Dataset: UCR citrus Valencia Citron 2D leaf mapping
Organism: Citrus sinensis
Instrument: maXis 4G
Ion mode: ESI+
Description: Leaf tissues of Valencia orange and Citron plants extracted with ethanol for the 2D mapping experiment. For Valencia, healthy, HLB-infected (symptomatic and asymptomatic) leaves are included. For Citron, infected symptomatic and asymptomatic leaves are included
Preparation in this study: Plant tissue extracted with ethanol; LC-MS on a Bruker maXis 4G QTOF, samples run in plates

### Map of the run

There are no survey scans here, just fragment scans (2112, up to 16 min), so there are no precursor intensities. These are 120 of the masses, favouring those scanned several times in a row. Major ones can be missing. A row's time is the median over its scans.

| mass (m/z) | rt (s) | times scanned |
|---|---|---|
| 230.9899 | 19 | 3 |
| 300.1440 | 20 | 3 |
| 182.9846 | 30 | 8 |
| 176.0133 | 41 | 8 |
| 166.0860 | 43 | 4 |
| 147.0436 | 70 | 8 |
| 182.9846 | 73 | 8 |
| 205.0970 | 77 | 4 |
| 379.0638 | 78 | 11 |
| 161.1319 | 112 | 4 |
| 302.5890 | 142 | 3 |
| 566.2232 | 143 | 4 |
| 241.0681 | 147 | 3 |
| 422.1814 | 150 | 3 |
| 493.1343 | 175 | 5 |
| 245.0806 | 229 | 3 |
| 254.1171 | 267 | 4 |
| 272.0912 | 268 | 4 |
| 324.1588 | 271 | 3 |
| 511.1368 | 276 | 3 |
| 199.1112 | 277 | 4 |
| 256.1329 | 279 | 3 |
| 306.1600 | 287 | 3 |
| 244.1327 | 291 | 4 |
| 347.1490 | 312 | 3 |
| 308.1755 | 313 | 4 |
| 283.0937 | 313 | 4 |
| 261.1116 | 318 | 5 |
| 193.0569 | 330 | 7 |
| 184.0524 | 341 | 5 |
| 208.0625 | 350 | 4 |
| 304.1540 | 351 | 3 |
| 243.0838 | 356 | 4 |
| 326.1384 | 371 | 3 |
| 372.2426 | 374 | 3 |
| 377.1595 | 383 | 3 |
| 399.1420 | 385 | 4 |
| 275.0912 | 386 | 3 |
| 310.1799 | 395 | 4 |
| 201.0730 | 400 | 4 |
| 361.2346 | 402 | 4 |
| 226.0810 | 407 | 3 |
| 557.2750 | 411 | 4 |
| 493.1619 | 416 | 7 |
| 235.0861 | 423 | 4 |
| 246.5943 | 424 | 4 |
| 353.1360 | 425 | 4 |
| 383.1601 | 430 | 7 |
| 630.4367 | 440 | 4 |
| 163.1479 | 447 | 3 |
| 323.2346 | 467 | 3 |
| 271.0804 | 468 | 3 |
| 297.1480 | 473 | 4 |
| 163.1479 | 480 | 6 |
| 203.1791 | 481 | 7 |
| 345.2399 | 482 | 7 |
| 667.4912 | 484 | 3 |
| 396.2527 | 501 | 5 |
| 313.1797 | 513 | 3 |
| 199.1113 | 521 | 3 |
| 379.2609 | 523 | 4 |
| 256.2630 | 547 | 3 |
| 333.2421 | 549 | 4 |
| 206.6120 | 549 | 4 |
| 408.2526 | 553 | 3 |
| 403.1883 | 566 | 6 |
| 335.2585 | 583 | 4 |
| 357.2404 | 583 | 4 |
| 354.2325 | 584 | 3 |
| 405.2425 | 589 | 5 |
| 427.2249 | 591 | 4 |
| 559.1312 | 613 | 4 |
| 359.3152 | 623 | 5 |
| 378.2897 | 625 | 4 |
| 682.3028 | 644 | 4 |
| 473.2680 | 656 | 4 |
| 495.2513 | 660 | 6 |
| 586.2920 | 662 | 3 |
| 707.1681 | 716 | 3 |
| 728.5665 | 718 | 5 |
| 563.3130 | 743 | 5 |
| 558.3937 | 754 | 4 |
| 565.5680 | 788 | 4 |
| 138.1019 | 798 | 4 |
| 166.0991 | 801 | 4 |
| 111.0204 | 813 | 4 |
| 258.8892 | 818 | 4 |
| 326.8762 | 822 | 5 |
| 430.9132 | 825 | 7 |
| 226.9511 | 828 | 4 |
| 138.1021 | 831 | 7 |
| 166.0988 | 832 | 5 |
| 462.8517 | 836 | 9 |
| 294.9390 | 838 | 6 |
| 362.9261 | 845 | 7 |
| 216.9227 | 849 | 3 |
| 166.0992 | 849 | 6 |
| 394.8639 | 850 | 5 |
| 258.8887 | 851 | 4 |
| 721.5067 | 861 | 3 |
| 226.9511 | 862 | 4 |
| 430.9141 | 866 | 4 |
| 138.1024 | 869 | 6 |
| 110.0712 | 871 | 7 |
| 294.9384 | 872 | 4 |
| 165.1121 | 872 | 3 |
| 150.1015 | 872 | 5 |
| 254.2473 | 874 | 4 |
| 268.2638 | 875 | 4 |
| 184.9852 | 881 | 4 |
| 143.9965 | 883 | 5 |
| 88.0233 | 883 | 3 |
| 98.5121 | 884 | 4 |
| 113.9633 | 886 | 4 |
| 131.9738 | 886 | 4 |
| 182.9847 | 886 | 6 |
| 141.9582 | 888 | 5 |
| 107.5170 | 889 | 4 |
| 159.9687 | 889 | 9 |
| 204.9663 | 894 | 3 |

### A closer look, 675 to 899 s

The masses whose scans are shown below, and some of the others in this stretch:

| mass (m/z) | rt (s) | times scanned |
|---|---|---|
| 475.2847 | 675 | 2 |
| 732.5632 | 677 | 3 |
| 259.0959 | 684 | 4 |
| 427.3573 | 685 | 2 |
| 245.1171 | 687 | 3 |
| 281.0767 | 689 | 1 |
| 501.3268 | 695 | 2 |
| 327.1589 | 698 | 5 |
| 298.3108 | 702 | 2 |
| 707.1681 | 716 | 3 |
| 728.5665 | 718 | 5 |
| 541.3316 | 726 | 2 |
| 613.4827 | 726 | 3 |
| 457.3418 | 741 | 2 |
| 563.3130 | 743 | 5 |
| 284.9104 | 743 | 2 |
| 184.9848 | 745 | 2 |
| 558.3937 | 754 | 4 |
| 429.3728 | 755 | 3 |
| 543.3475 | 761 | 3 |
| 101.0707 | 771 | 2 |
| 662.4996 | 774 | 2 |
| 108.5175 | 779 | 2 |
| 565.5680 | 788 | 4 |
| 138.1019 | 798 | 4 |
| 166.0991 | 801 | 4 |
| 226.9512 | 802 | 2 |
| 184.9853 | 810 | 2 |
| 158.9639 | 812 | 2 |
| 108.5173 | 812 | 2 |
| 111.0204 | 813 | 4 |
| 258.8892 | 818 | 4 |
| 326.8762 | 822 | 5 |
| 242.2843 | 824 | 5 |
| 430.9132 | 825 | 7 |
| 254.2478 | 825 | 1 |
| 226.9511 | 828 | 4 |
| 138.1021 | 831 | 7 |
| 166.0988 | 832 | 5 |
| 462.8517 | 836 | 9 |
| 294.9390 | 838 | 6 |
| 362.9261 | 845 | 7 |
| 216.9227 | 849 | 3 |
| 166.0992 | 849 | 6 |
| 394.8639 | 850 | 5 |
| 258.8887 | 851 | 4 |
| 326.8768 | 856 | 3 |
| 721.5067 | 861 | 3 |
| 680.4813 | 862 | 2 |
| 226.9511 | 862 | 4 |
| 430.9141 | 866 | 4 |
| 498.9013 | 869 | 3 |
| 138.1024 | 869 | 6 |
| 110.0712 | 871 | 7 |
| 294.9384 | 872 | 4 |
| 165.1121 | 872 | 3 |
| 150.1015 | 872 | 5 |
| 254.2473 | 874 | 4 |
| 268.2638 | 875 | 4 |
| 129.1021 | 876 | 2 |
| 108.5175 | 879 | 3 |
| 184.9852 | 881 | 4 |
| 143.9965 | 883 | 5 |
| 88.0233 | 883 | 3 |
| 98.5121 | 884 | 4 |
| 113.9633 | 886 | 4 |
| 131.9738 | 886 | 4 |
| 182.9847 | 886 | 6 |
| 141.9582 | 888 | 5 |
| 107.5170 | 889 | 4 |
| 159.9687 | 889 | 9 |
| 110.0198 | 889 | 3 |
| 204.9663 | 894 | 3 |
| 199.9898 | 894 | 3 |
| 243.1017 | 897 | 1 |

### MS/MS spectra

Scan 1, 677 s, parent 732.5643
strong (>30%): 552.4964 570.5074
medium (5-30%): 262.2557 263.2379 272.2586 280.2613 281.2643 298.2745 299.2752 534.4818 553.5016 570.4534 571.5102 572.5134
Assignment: Probably HexCer 34:1;O4, C40H77NO10, as [M+H]+.
Annotated peaks: 263.2379: C18H31O+; 272.2586: C16H34NO2+; 280.2613: C18H34NO+; 298.2745: C18H36NO2+; 552.4964: C34H66NO4+; 570.5074: C34H68NO5+

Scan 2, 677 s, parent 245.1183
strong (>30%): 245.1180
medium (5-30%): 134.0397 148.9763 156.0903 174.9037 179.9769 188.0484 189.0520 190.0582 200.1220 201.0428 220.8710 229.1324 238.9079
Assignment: The ion is C15H17O3+. This scan alone may not settle the call.

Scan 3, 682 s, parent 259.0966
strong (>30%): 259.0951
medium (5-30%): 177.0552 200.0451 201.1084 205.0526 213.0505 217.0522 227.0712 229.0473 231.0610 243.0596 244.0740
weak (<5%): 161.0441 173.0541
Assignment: The ion is C15H15O4+.

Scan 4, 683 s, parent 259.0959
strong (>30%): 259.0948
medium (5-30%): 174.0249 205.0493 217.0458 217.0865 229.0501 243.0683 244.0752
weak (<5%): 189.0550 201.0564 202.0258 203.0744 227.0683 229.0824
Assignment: C15H15O4+; most likely C15H14O4 as [M+H]+. No structure assigned.

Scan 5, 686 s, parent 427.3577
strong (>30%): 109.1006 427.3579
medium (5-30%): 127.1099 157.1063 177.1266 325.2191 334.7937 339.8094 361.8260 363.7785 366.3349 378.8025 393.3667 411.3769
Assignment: Tentative composition C29H47O2+.

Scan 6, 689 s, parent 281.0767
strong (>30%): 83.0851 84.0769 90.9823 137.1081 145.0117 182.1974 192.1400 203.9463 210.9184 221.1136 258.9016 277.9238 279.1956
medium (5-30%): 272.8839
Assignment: Tentative composition C15H14NaO4+. Another ion of the same compound would help confirm this. Some main peaks are unassigned, so the spectrum may be mixed.

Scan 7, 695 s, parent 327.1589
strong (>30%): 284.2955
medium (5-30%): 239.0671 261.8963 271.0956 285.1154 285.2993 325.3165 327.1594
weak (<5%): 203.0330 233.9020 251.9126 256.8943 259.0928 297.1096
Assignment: Tentative composition C20H23O4+. Some main peaks are unassigned, so the spectrum may be mixed.

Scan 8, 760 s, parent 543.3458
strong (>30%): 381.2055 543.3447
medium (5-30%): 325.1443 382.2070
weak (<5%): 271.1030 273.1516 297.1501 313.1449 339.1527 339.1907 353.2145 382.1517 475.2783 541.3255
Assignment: Ranked ion formulas (unconfirmed): C28H51N2O6S+ 0.27. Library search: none.

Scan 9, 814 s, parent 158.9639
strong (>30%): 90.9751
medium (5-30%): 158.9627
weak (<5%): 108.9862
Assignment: Reads as salt cluster ion.

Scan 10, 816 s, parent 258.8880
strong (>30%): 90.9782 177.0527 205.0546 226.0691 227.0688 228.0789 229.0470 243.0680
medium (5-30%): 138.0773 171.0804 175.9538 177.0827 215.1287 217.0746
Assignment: Reads as inorganic or metal-containing ion. This scan alone may not settle the call.

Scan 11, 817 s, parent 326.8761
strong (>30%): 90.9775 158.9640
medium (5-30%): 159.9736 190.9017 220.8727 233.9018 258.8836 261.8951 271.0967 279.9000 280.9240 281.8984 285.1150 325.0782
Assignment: Reads as inorganic or metal-containing ion. This scan alone may not settle the call.

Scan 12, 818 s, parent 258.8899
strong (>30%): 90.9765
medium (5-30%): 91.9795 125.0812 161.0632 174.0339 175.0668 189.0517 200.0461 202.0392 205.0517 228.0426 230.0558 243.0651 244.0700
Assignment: Reads as inorganic or metal-containing ion. This scan alone may not settle the call.

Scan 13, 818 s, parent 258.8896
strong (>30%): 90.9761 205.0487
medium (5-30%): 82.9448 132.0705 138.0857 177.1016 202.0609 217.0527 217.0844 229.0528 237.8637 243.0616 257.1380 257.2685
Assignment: Reads as inorganic or metal-containing ion. This scan alone may not settle the call.

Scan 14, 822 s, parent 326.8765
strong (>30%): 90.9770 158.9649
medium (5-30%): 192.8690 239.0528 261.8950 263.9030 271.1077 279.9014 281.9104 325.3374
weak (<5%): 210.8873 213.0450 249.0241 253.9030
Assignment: Reads as inorganic or metal-containing ion. This scan alone may not settle the call.

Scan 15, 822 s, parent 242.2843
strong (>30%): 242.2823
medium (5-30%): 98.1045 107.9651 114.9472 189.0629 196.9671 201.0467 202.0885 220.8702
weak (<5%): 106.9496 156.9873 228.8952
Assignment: Tentative composition C16H36N+.

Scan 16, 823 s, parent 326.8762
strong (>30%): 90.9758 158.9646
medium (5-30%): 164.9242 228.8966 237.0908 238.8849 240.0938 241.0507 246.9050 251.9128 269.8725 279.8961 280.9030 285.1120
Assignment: Reads as inorganic or metal-containing ion. This scan alone may not settle the call.

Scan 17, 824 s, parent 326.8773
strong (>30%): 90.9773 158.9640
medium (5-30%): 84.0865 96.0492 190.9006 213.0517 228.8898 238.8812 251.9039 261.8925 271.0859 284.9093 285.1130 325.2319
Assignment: Reads as inorganic or metal-containing ion. This scan alone may not settle the call.

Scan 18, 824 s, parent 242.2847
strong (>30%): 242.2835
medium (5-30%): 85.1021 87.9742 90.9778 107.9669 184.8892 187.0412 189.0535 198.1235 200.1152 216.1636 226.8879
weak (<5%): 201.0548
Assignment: Tentative composition C16H36N+.

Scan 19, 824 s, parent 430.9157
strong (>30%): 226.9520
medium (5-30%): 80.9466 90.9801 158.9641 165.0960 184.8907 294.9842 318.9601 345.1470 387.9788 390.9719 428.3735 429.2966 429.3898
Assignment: Reads as salt cluster ion. This scan alone may not settle the call.

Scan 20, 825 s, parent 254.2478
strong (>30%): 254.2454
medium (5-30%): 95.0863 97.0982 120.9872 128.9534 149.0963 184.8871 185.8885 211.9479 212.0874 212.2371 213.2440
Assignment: Tentative composition C16H32NO+. This scan alone may not settle the call.

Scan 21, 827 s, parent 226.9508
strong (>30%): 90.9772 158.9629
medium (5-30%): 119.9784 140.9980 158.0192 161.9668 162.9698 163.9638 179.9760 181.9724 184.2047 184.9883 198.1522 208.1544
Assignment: Reads as salt cluster ion. This scan alone may not settle the call.

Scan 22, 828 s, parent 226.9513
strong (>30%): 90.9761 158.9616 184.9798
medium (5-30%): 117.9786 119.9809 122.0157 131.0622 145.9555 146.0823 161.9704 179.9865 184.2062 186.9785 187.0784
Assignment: Reads as salt cluster ion. This scan alone may not settle the call.

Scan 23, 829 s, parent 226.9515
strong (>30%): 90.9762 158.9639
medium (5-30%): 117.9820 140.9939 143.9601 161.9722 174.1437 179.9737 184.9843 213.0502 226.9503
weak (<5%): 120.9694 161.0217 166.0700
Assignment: Reads as salt cluster ion.

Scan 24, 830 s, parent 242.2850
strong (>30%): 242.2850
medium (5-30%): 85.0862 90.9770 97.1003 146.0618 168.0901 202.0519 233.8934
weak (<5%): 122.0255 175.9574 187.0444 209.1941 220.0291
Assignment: Tentative composition C16H36N+.

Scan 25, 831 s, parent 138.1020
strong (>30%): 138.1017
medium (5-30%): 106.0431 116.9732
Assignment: The ion is C7H12N3+. This scan alone may not settle the call.

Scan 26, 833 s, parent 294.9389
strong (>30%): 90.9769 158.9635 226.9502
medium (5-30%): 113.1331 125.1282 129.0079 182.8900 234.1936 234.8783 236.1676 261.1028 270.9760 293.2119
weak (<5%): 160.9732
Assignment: Reads as salt cluster ion.

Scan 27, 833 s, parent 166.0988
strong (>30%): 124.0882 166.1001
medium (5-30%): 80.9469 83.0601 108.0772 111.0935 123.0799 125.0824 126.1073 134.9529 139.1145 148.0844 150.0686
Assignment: Losses from the precursor: C2H2O to 124.0882. Low-mass fragments fit 83.0601 C4H7N2+. Ranked ion formulas (unconfirmed): C8H12N3O+ 0.20. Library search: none.

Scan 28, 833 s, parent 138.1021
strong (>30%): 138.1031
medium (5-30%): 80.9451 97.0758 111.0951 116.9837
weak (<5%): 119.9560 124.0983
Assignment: Tentative composition C7H12N3+. This scan alone may not settle the call.

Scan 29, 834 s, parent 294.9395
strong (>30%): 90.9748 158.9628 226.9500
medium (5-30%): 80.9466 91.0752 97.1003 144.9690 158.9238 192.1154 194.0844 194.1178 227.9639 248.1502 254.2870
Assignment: Reads as salt cluster ion.

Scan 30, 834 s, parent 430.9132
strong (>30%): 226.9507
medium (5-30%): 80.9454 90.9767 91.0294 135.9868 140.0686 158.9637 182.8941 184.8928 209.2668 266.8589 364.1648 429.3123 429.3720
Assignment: Reads as salt cluster ion. This scan alone may not settle the call.

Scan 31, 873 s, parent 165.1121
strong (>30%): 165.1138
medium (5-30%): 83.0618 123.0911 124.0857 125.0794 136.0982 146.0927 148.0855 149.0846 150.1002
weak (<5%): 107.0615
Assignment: The ion is C8H13N4+.
Annotated peaks: 107.0615: C6H7N2+ loss of C2H6N2; 123.0911: C7H11N2+ loss of CH2N2; 124.0857: C6H10N3+ loss of C2H3N; 148.0855: C8H10N3+ loss of NH3; 165.1138: C8H13N4+ precursor

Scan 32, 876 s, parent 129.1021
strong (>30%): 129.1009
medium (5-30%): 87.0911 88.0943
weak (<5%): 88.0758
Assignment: The ion is C6H13N2O+.
Annotated peaks: 87.0911: C4H11N2+ loss of C2H2O; 88.0758: C4H10NO+ loss of C2H3N; 129.1009: C6H13N2O+ precursor

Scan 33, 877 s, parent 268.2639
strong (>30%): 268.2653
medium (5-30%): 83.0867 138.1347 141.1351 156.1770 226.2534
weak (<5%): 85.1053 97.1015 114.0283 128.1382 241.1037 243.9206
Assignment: The ion is C17H34NO+.
Annotated peaks: 83.0867: C6H11+; 97.1015: C7H13+; 226.2534: C15H32N+ loss of C2H2O; 268.2653: C17H34NO+ precursor

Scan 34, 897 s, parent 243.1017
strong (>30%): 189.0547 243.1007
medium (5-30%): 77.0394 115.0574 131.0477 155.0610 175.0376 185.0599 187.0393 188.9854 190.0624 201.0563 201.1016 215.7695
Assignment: The ion is C15H15O3+. Likely class: Coumarins and derivatives.
Annotated peaks: 77.0394: C6H5+; 131.0477: C9H7O+; 175.0376: C10H7O3+ loss of C5H8; 185.0599: C12H9O2+ loss of C3H6O; 187.0393: C11H7O3+ loss of C4H8; 189.0547: C11H9O3+ loss of C4H6; 243.1007: C15H15O3+ precursor

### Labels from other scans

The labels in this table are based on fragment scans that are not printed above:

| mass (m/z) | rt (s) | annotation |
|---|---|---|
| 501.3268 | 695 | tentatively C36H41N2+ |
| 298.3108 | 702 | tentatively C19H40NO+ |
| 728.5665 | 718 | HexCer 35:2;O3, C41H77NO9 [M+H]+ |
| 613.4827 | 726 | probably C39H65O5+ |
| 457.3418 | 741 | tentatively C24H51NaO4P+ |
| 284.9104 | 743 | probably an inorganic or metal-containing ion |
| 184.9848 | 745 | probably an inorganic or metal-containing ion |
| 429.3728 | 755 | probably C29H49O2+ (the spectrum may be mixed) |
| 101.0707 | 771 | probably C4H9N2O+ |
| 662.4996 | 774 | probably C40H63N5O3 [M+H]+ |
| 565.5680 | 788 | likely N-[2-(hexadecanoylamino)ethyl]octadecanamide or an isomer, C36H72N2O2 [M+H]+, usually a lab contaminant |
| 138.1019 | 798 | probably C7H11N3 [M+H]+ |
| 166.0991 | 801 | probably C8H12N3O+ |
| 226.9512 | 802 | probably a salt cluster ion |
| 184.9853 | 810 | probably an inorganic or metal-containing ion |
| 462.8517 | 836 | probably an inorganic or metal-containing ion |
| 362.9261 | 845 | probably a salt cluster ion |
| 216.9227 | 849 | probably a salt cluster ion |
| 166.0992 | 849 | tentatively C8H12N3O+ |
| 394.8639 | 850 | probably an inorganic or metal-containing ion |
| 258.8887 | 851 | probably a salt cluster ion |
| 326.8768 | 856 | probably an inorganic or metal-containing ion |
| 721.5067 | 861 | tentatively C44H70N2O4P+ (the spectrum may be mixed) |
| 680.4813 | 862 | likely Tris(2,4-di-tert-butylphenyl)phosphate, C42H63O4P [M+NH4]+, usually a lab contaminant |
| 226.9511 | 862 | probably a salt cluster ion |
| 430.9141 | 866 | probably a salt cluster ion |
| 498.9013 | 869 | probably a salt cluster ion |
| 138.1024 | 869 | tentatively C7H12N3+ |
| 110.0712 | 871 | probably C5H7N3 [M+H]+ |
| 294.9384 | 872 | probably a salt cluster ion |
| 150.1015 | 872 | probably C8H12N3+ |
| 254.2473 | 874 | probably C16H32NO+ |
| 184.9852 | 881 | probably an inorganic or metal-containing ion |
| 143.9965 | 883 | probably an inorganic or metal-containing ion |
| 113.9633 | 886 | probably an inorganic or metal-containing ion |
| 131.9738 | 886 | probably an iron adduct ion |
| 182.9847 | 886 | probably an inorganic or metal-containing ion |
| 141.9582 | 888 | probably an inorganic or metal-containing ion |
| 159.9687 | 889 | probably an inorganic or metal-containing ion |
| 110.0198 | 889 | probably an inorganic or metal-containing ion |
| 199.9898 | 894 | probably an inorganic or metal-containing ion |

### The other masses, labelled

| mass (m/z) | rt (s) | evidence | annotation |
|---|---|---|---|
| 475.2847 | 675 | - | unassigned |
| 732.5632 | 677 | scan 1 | likely HexCer 34:1;O4, C40H77NO10 [M+H]+ |
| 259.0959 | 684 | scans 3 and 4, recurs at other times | probably C15H14O4 [M+H]+ (perhaps background, or a peak's tail) |
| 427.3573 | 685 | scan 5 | tentatively C29H47O2+ |
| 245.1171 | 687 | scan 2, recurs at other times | probably C15H17O3+ (perhaps background, or a peak's tail) |
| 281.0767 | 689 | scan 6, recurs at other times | tentatively C15H14NaO4+ (the spectrum may be mixed) (perhaps background, or a peak's tail) |
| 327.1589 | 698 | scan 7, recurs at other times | tentatively C20H23O4+ (the spectrum may be mixed) (perhaps background, or a peak's tail) |
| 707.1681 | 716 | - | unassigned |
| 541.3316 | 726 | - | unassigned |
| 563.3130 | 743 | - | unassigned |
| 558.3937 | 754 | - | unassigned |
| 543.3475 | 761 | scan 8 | unassigned |
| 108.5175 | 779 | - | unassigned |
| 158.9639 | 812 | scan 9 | probably a salt cluster ion |
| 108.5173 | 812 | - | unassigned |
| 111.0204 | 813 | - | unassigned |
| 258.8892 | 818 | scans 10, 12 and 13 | probably an inorganic or metal-containing ion |
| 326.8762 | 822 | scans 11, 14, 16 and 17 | probably an inorganic or metal-containing ion |
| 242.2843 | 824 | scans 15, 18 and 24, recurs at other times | tentatively C16H36N+ (perhaps background, or a peak's tail) |
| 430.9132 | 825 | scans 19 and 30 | probably a salt cluster ion |
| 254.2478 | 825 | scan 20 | tentatively C16H32NO+ |
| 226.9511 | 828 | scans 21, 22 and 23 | probably a salt cluster ion |
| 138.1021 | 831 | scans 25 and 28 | probably C7H12N3+ |
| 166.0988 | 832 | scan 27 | unassigned |
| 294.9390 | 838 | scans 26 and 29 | probably a salt cluster ion |
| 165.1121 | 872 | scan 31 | C8H13N4+ |
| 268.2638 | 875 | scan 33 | C17H34NO+ |
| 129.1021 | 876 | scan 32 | C6H13N2O+ |
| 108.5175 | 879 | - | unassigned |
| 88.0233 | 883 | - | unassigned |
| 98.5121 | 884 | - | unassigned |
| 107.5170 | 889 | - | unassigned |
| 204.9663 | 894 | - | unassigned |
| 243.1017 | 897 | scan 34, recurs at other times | C15H15O3+ (perhaps background, or a peak's tail) |